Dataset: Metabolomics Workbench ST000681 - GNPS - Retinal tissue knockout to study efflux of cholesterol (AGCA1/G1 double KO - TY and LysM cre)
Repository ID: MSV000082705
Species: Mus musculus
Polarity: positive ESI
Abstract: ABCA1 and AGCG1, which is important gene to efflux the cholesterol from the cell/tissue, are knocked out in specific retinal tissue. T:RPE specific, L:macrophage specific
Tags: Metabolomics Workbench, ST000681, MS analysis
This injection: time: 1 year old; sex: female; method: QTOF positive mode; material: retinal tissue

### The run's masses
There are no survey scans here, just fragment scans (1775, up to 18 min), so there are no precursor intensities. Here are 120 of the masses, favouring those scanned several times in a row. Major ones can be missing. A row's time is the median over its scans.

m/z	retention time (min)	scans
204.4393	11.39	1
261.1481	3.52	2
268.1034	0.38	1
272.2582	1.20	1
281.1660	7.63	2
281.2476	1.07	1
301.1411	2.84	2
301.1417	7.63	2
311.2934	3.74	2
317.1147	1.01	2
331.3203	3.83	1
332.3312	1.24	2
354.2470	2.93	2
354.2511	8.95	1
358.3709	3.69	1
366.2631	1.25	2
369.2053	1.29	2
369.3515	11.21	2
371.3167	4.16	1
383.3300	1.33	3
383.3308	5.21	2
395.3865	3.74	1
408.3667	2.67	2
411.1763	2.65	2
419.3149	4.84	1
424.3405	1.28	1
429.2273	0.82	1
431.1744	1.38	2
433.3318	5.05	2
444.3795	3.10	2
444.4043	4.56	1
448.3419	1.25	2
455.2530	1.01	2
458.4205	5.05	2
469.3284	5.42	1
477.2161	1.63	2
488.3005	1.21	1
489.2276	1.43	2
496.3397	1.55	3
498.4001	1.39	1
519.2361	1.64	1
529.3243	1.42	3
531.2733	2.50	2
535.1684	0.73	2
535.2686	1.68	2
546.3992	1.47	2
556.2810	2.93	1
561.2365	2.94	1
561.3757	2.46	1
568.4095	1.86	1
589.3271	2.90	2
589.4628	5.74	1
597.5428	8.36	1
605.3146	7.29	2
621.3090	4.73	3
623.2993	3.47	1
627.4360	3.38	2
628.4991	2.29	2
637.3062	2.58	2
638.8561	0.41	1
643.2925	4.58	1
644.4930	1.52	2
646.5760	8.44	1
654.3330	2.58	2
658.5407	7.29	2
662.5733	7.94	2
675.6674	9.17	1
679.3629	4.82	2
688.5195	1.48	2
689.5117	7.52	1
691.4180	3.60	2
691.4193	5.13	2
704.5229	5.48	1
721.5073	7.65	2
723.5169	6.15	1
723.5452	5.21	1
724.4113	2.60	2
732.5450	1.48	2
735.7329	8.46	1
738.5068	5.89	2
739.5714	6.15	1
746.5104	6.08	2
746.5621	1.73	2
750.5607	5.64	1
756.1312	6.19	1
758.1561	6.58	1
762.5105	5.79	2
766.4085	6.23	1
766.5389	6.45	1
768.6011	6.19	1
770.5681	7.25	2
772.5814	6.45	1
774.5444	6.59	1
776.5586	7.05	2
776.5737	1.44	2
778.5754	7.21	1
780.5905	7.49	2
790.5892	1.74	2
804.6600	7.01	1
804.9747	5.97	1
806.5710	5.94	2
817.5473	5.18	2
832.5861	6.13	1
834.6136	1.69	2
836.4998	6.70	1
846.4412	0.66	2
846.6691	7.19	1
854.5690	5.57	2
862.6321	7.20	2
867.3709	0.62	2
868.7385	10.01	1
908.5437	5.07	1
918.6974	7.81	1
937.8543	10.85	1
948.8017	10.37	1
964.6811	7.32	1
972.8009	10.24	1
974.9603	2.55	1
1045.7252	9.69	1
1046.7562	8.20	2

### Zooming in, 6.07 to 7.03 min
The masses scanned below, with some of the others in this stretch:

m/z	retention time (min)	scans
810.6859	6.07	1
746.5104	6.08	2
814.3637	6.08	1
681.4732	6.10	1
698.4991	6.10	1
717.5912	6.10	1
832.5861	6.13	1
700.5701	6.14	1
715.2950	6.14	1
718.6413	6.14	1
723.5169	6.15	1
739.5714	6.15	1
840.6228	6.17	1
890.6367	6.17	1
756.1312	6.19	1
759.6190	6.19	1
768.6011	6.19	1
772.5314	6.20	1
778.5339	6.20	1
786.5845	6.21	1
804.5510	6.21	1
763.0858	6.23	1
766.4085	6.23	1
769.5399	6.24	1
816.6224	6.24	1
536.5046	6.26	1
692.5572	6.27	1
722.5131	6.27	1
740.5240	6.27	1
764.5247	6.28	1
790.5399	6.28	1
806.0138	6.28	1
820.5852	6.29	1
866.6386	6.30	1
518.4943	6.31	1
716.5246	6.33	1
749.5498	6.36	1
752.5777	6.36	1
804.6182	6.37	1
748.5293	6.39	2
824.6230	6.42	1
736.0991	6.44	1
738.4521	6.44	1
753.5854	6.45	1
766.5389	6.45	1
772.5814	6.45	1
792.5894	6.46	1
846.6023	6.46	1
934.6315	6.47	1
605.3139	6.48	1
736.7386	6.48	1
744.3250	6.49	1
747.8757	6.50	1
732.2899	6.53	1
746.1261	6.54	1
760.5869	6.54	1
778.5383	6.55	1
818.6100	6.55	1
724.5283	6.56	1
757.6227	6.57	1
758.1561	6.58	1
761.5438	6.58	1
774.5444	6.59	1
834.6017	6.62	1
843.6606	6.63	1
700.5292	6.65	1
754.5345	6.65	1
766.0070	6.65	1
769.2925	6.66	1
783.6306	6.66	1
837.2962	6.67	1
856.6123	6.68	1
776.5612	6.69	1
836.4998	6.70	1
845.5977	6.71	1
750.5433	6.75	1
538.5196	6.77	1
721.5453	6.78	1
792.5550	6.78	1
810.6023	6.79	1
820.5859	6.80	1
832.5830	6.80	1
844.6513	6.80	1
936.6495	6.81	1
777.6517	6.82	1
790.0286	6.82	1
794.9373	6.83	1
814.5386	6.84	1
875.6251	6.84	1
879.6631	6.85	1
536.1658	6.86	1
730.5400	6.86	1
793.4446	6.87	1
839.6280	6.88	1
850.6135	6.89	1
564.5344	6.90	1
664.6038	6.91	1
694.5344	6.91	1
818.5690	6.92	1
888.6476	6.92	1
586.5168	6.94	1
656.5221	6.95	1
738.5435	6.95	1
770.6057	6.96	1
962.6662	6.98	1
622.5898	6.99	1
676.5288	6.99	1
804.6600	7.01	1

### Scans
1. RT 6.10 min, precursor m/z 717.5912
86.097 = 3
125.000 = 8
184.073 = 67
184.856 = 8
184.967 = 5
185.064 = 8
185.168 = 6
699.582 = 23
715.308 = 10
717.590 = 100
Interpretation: [M+H]+ of SM 35:1;O2, C40H81N2O6P (rule-based lipid annotation). Sum composition; the individual chains are not resolved.
Annotated peaks: 86.097: C5H12N+; 125.000: C2H6O4P+; 184.073: C5H15NO4P+; 699.582: C40H80N2O5P+ (loss of H2O); 717.590: precursor

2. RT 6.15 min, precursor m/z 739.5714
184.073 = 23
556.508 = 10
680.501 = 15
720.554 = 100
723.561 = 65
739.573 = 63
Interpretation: Comes out with scan 1, and together they fit one molecule, C40H81N2O6P, as [M+H]+ there and [M+Na]+ here. A weak lead: SM 35:1;O2, C40H81N2O6P, [M+Na]+. (p = 0.63).
Annotated peaks: 680.501: C37H72NNaO6P+ (loss of C3H9N); 739.573: precursor

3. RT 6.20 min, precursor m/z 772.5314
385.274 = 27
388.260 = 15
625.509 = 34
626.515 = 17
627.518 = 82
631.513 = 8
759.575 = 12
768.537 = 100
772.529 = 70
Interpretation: Best ion formula, uncertain: C45H75NO7P+. A better scan would help confirm this.

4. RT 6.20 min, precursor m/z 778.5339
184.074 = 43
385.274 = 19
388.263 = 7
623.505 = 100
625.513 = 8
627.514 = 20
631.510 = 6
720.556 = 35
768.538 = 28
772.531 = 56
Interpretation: Likely formula C44H76NO8P ([M+H]+, ion C44H77NO8P+). A better scan would help confirm this. (p = 0.72).
Annotated peaks: 184.074: C5H15NO4P+; 627.514: C37H72O5P+
Ranked candidates for C44H76NO8P [M+H]+: CCC=CCC=CCC=CCC=CCC=CCC=CCCC(=O)OCC(COP(=O)(O)OCCNC)OC(=O)CCCCCCCCCCCCCCC: 7%; CCC=CCC=CCC=CCC=CCCCCC(=O)OC(COC(=O)CCCCCCCCCC=CCC=CCCCCC)COP(=O)(O)OCCNC: 6%; CCC=CCC=CCC=CCC=CCCCCCCC(=O)OC(COC(=O)CCCCCCCC=CCC=CCCCCC)COP(=O)(O)OCCNC: 4%; CCC=CCC=CCC=CCC=CCC=CCC=CCCC(=O)OC(COC(=O)CCCCCCCCCCCCCCC)COP(=O)(O)OCCNC: 3%; not listed: 80%

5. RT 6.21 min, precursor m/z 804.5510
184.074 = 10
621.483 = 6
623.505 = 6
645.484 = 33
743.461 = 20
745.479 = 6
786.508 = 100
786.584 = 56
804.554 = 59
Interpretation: Best ion formula, uncertain: C44H80NNaO8P+. A better scan would help confirm this. Much of the strong signal is not assigned to this ion.

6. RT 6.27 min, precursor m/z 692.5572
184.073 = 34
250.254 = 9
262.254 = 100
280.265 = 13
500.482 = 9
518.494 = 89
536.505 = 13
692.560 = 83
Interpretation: Likely inorganic or metal-containing ion. A better scan would help confirm this. (p = 0.75)

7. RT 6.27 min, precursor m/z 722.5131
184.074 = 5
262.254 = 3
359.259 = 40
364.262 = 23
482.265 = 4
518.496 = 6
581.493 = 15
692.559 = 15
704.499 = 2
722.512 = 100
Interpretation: Ion formula C41H73NO7P+; adduct and structure open. (p = 1.00). Likely class: Glycerophospholipids.
Annotated peaks: 184.074: C5H15NO4P+; 262.254: C18H32N+; 359.259: C23H35O3+; 482.265: C25H41NO6P+; 518.496: C34H64NO2+; 704.499: C41H71NO6P+ (loss of H2O); 722.512: precursor

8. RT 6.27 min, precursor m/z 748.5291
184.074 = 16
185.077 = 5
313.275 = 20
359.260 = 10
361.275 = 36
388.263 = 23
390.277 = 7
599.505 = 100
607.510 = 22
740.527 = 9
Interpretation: Ion formula C43H75NO7P+; adduct and structure open. (p = 0.98). Likely class: Glycerophospholipids.
Annotated peaks: 184.074: C5H15NO4P+; 313.275: C19H37O3+; 359.260: C23H35O3+; 361.275: C23H37O3+; 390.277: C20H41NO4P+; 599.505: C39H67O4+; 607.510: C41H67O3+

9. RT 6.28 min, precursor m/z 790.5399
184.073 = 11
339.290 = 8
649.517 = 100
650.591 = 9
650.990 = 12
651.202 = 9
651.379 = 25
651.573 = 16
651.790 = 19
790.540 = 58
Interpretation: Ion formula C45H77NO8P+; adduct and structure open.

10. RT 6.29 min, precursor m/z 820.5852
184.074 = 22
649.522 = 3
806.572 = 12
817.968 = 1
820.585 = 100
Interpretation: Best ion formula, uncertain: C47H83NO8P+. (p = 0.81). Likely class: Glycerophospholipids.
Annotated peaks: 184.074: C5H15NO4P+; 806.572: C46H81NO8P+ (loss of CH2); 820.585: precursor

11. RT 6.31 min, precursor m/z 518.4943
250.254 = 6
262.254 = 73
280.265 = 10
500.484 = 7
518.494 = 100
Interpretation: Ion formula C34H64NO2+; adduct and structure open. (p = 1.00).
Annotated peaks: 250.254: C17H32N+; 262.254: C18H32N+; 280.265: C18H34NO+; 500.484: C34H62NO+ (loss of H2O); 518.494: precursor

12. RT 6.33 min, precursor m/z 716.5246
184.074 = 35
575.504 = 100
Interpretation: Best ion formula, uncertain: C39H75NO8P+. (p = 0.87). Likely class: Glycerophospholipids.
Annotated peaks: 184.074: C5H15NO4P+; 575.504: C37H67O4+

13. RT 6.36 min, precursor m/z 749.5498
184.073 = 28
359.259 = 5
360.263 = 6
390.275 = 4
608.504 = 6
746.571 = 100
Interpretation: Best ion formula, uncertain: C44H78O7P+. This ion alone may not settle the call. Much of the strong signal is not assigned to this ion.

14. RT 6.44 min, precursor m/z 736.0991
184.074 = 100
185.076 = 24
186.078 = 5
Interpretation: Tentative formulas, best first: C22H32N3O21P2+ 0.42. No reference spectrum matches.

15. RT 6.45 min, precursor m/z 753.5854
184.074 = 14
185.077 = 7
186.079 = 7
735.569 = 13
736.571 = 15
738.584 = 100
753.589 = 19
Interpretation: Best ion formula, uncertain: C41H83N2NaO6P+. A better scan would help confirm this.

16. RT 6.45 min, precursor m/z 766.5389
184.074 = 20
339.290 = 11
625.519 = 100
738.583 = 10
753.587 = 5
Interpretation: Ion formula C43H77NO8P+; adduct and structure open.

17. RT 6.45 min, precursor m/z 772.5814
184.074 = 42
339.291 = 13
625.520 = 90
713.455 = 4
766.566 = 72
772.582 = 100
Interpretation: Likely formula C43H82NO8P ([M+H]+, ion C43H83NO8P+). A better scan would help confirm this. (p = 0.74).
Annotated peaks: 184.074: C5H15NO4P+; 339.291: C21H39O3+; 772.582: precursor

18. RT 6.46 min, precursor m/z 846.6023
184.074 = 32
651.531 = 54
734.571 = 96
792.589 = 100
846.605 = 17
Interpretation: Likely formula C49H86NO9P ([M+H-H2O]+, ion C49H85NO8P+). (p = 0.72).
Annotated peaks: 184.074: C5H15NO4P+; 792.589: C46H83NO7P+ (loss of C3H2O); 846.605: precursor

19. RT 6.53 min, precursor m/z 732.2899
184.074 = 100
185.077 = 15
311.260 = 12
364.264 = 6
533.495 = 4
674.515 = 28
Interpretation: Tentative formulas, best first: C40H43N3NaO9+ 0.08. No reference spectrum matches.

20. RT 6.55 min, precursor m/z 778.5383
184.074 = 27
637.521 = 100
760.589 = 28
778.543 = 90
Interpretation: Ion formula C44H77NO8P+; adduct and structure open. (p = 0.97). Likely class: Glycerophospholipids.
Annotated peaks: 184.074: C5H15NO4P+; 637.521: C42H69O4+; 778.543: precursor

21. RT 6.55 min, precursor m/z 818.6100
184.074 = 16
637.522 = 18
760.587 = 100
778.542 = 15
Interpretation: Best ion formula, uncertain: C48H85NO7P+. A better scan would help confirm this. Much of the strong signal is not assigned to this ion.

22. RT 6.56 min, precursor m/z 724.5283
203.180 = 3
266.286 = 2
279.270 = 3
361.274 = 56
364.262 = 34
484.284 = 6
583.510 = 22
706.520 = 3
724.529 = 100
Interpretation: A weak lead: PE O-36:5, C41H74NO7P, [M+H]+. (p = 0.59).
Annotated peaks: 203.180: C15H23+; 266.286: C18H36N+; 279.270: C19H35O+; 361.274: C23H37O3+; 484.284: C25H43NO6P+; 583.510: C39H67O3+; 706.520: C41H73NO6P+ (loss of H2O); 724.529: precursor

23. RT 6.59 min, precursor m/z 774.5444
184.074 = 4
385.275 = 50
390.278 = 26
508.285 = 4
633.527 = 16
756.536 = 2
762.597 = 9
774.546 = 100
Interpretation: Ion formula C45H77NO7P+; adduct and structure open. (p = 1.00). Likely class: Glycerophospholipids.
Annotated peaks: 184.074: C5H15NO4P+; 385.275: C25H37O3+; 508.285: C27H43NO6P+; 633.527: C43H69O3+; 756.536: C45H75NO6P+ (loss of H2O); 774.546: precursor

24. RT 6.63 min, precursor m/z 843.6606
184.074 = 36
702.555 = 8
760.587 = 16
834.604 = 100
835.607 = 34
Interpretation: Best ion formula, uncertain: C47H92N2O8P+. A better scan would help confirm this. Much of the strong signal is not assigned to this ion.

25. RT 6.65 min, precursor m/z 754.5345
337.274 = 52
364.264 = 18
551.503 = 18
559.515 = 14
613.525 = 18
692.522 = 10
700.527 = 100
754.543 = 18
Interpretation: Likely formula C42H76NO8P ([M+H]+, ion C42H77NO8P+). (p = 0.93). Likely class: Glycerophospholipids.
Annotated peaks: 337.274: C21H37O3+; 551.503: C35H67O4+; 613.525: C40H69O4+; 700.527: C39H75NO7P+ (loss of C3H2O); 754.543: precursor

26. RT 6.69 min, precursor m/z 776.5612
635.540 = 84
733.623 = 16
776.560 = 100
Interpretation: Ion formula C45H79NO7P+; adduct and structure open. (p = 0.99). Likely class: Glycerophospholipids.
Annotated peaks: 635.540: C43H71O3+; 776.560: precursor

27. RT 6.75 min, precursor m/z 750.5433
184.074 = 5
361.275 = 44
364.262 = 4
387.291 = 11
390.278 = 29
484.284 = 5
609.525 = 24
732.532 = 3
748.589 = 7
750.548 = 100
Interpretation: Ion formula C43H77NO7P+; adduct and structure open. (p = 0.99). Likely class: Glycerophospholipids.
Annotated peaks: 184.074: C5H15NO4P+; 361.275: C23H37O3+; 387.291: C25H39O3+; 484.284: C25H43NO6P+; 609.525: C41H69O3+; 732.532: C43H75NO6P+ (loss of H2O); 750.548: precursor

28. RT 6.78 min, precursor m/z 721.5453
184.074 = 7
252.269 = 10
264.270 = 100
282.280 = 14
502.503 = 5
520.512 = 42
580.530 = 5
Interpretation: Tentative formulas, best first: C38H78N2O8P+ 0.10. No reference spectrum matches.

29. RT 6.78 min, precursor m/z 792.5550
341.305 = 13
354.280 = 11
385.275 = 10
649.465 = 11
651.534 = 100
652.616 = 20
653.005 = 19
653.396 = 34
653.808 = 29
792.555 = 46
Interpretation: PE 40:6, C45H78NO8P, [M+H]+; phosphatidylethanolamine by its class-specific fragments. Sum composition; the individual chains are not resolved.
Annotated peaks: 341.305: C21H41O3+; 792.555: precursor

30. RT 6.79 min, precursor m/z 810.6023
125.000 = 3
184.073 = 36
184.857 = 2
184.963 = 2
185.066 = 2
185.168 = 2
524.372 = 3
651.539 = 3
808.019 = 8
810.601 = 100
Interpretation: Level 3: PC 38:4 | C46H84NO8P | [M+H]+. Only the total of carbons and double bonds is known.
Annotated peaks: 125.000: C2H6O4P+; 184.073: C5H15NO4P+; 524.372: C26H55NO7P+; 651.539: C43H71O4+; 810.601: precursor

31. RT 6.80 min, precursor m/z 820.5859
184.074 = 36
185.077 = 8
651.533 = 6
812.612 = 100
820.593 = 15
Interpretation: Ion formula C47H83NO8P+; adduct and structure open. Much of the strong signal is not assigned to this ion.

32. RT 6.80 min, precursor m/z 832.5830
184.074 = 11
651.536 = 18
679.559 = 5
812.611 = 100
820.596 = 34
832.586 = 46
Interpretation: Elutes with scan 30, and together they fit one molecule, C46H84NO8P, as [M+H]+ there and [M+Na]+ here. The ion is then C46H84NNaO8P+.

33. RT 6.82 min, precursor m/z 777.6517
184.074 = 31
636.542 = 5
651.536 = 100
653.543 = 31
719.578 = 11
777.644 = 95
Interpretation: A weak lead: PC O-35:1, C43H86NO7P, [M+NH4]+. A better scan would help confirm this. (p = 0.69).
Annotated peaks: 184.074: C5H15NO4P+; 651.536: C36H76O7P+; 777.644: precursor

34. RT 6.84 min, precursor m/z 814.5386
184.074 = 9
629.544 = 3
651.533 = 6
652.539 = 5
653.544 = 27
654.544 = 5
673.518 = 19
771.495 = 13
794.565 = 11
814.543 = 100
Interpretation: Comes out with scan 29, and together they fit one molecule, C45H78NO8P, as [M+H]+ there and [M+Na]+ here. So this ion is probably C45H78NNaO8P+.
Annotated peaks: 673.518: C43H70NaO4+; 771.495: C43H73NaO8P+ (loss of C2H5N); 814.543: precursor

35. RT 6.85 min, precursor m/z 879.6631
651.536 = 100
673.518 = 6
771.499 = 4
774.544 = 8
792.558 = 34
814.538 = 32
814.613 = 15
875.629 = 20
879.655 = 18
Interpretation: Best ion formula, uncertain: C50H92N2O8P+. (p = 0.66).
Annotated peaks: 792.558: C45H79NO8P+ (loss of C5H13N); 814.613: C49H85NO6P+; 879.655: precursor

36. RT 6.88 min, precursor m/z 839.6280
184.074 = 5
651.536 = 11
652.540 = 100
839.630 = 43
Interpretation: Best ion formula, uncertain: C47H88N2O8P+.

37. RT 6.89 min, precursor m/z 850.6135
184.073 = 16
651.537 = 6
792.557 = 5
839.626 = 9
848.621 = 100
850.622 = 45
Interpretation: Best ion formula, uncertain: C49H87NO8P+.

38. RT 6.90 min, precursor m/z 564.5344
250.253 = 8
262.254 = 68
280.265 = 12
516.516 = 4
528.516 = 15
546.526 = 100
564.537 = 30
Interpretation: A weak lead: Cer 36:2;O2, C36H69NO3, [M+H]+. (p = 0.58).
Annotated peaks: 250.253: C17H32N+; 262.254: C18H32N+; 280.265: C18H34NO+; 516.516: C35H66NO+ (loss of CH4O2); 528.516: C36H66NO+ (loss of 2 H2O); 546.526: C36H68NO2+ (loss of H2O); 564.537: precursor

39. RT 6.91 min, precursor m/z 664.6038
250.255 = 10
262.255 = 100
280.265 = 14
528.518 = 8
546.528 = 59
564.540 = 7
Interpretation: Tentative formulas, best first: C45H78NO2+ 0.90. Top candidate: [M+NH4]+ of C45H74O2. If C45H78NO2+: fragments: 546.528 C36H68NO2+, 528.518 C36H66NO+, 280.265 C18H34NO+, 262.255 C18H32N+, 250.255 C17H32N+. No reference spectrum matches.

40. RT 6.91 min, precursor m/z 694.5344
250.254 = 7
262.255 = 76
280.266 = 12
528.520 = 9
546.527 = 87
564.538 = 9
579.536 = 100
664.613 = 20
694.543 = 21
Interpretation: Tentative formulas, best first: C39H72N3O7+ 0.24. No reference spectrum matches.

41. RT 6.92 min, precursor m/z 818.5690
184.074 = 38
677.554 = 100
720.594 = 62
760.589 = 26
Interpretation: Ion formula C47H81NO8P+; adduct and structure open. (p = 0.96). Likely class: Glycerophospholipids.
Annotated peaks: 184.074: C5H15NO4P+; 677.554: C45H73O4+; 720.594: C47H78NO4+ (loss of H3PO4)

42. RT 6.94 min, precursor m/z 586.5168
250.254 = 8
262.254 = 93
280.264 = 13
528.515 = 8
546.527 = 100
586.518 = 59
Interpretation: Appears at about the same time as scan 38, and the two masses fit one molecule, C36H69NO3, as [M+H]+ there and [M+Na]+ here. A weak lead: Cer 36:2;O2, C36H69NO3, [M+Na]+. (p = 0.54).
Annotated peaks: 250.254: C17H32N+; 262.254: C18H32N+; 280.264: C18H34NO+; 586.518: precursor

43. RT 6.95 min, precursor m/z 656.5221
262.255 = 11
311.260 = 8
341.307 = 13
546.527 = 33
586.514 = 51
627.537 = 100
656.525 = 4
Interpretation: Likely inorganic or metal-containing ion. (p = 0.80)

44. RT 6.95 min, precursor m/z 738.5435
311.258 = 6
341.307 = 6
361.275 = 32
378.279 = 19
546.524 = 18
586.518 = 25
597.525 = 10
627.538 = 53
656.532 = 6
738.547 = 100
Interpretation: Best ion formula, uncertain: C42H77NO7P+.
Annotated peaks: 311.258: C19H35O3+; 341.307: C21H41O3+; 361.275: C23H37O3+; 546.524: C36H68NO2+; 597.525: C40H69O3+; 627.538: C41H71O4+; 738.547: precursor

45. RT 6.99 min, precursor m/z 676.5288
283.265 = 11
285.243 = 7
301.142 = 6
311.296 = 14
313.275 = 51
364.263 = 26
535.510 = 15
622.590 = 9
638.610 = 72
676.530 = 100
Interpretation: Ion formula C37H75NO7P+; adduct and structure open. (p = 0.94). Likely class: Glycerophospholipids.
Annotated peaks: 283.265: C18H35O2+; 285.243: C17H33O3+; 301.142: C11H26O7P+; 311.296: C20H39O2+; 313.275: C19H37O3+; 535.510: C35H67O3+; 676.530: precursor

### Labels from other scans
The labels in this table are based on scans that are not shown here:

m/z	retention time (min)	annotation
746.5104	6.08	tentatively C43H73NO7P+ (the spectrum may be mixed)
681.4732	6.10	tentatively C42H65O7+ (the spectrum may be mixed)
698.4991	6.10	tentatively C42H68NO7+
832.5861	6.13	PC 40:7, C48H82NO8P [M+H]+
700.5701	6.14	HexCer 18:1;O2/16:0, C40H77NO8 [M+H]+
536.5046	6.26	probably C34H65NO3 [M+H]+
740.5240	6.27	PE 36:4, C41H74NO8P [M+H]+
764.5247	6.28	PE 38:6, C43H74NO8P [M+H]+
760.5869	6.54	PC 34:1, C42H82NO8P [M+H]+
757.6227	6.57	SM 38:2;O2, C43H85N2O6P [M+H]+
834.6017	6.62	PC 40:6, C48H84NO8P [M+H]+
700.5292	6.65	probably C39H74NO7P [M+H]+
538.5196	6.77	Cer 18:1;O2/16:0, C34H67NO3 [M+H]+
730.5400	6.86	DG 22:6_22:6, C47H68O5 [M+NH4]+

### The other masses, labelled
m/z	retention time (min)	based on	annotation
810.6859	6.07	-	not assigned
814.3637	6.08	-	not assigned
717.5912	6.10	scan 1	SM 35:1;O2, C40H81N2O6P [M+H]+
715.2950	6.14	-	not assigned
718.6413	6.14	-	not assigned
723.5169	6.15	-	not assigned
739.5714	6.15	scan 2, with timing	probably [M+Na]+ of the molecule that gives 717.5912 (SM 35:1;O2)
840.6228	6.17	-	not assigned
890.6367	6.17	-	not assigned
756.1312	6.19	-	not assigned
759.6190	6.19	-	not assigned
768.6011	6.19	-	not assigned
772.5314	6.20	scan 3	tentatively C45H75NO7P+
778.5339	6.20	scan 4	probably C44H76NO8P [M+H]+
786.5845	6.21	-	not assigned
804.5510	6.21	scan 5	tentatively C44H80NNaO8P+ (the spectrum may be mixed)
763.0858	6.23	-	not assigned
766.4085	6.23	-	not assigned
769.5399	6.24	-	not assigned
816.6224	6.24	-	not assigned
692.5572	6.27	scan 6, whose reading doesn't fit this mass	not assigned
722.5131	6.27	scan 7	C41H73NO7P+
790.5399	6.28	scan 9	probably C45H77NO8P+
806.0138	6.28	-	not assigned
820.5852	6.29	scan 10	tentatively C47H83NO8P+
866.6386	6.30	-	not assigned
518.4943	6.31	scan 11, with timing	probably [M+H-H2O]+ of the molecule that gives 536.5046 (C34H65NO3)
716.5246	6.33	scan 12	tentatively C39H75NO8P+
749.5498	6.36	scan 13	tentatively C44H78O7P+ (the spectrum may be mixed)
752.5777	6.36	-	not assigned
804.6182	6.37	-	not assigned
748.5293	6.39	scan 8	C43H75NO7P+
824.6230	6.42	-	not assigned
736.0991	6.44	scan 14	not assigned
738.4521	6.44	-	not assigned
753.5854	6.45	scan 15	tentatively C41H83N2NaO6P+
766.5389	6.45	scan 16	probably C43H77NO8P+
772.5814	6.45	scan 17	probably C43H82NO8P [M+H]+
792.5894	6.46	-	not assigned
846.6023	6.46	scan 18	probably C49H86NO9P [M+H-H2O]+
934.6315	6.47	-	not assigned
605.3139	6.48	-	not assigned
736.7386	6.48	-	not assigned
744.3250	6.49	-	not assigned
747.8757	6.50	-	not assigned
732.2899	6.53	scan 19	not assigned
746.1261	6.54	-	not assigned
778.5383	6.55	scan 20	C44H77NO8P+
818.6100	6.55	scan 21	tentatively C48H85NO7P+ (the spectrum may be mixed)
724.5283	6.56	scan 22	tentatively PE O-36:5, C41H74NO7P [M+H]+
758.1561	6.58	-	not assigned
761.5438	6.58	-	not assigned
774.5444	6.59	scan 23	C45H77NO7P+
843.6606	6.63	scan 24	tentatively C47H92N2O8P+ (the spectrum may be mixed)
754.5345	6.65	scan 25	probably C42H76NO8P [M+H]+
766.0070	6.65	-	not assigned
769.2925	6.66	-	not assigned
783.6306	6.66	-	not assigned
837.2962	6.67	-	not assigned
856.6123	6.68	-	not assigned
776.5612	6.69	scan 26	C45H79NO7P+
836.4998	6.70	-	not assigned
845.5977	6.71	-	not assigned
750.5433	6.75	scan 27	C43H77NO7P+
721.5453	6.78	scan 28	not assigned
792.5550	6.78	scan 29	PE 40:6, C45H78NO8P [M+H]+
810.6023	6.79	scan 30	PC 38:4, C46H84NO8P [M+H]+
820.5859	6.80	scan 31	probably C47H83NO8P+ (the spectrum may be mixed)
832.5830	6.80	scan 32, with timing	probably [M+Na]+ of the molecule that gives 810.6023 (PC 38:4)
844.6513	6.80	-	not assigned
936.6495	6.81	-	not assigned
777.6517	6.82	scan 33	tentatively PC O-35:1, C43H86NO7P [M+NH4]+
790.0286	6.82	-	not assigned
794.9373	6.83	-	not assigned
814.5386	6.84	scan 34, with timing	probably [M+Na]+ of the molecule that gives 792.5550 (PE 40:6)
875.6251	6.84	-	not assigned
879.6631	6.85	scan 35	tentatively C50H92N2O8P+
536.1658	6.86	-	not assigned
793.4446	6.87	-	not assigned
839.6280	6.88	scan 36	tentatively C47H88N2O8P+
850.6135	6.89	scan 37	perhaps an isotope peak of C49H87NO8P+
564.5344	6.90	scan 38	tentatively Cer 36:2;O2, C36H69NO3 [M+H]+
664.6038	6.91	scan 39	not assigned
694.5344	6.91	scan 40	not assigned
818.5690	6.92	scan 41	C47H81NO8P+
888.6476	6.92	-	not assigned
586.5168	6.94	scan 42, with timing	probably [M+Na]+ of the molecule that gives 564.5344 (tentatively Cer 36:2;O2)
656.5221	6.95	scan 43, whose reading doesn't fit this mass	not assigned
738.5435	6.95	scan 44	tentatively C42H77NO7P+
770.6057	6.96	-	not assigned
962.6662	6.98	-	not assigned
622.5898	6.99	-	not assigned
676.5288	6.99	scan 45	C37H75NO7P+
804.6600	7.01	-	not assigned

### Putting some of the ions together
- At 6.10 min, 2 masses probably come from one molecule, SM 35:1;O2 (C40H81N2O6P): 717.5912 [M+H]+ and 739.5714 [M+Na]+.
- At 6.26 min, 2 masses probably come from one molecule, C34H65NO3: 536.5046 [M+H]+ and 518.4943 [M+H-H2O]+.
- At 6.78 min, 2 masses probably come from one molecule, PE 40:6 (C45H78NO8P): 792.5550 [M+H]+ and 814.5386 [M+Na]+.
- At 6.79 min, 2 masses probably come from one molecule, PC 38:4 (C46H84NO8P): 810.6023 [M+H]+ and 832.5830 [M+Na]+.
- At 6.90 min, 2 masses probably come from one molecule, tentatively Cer 36:2;O2 (C36H69NO3): 564.5344 [M+H]+ and 586.5168 [M+Na]+.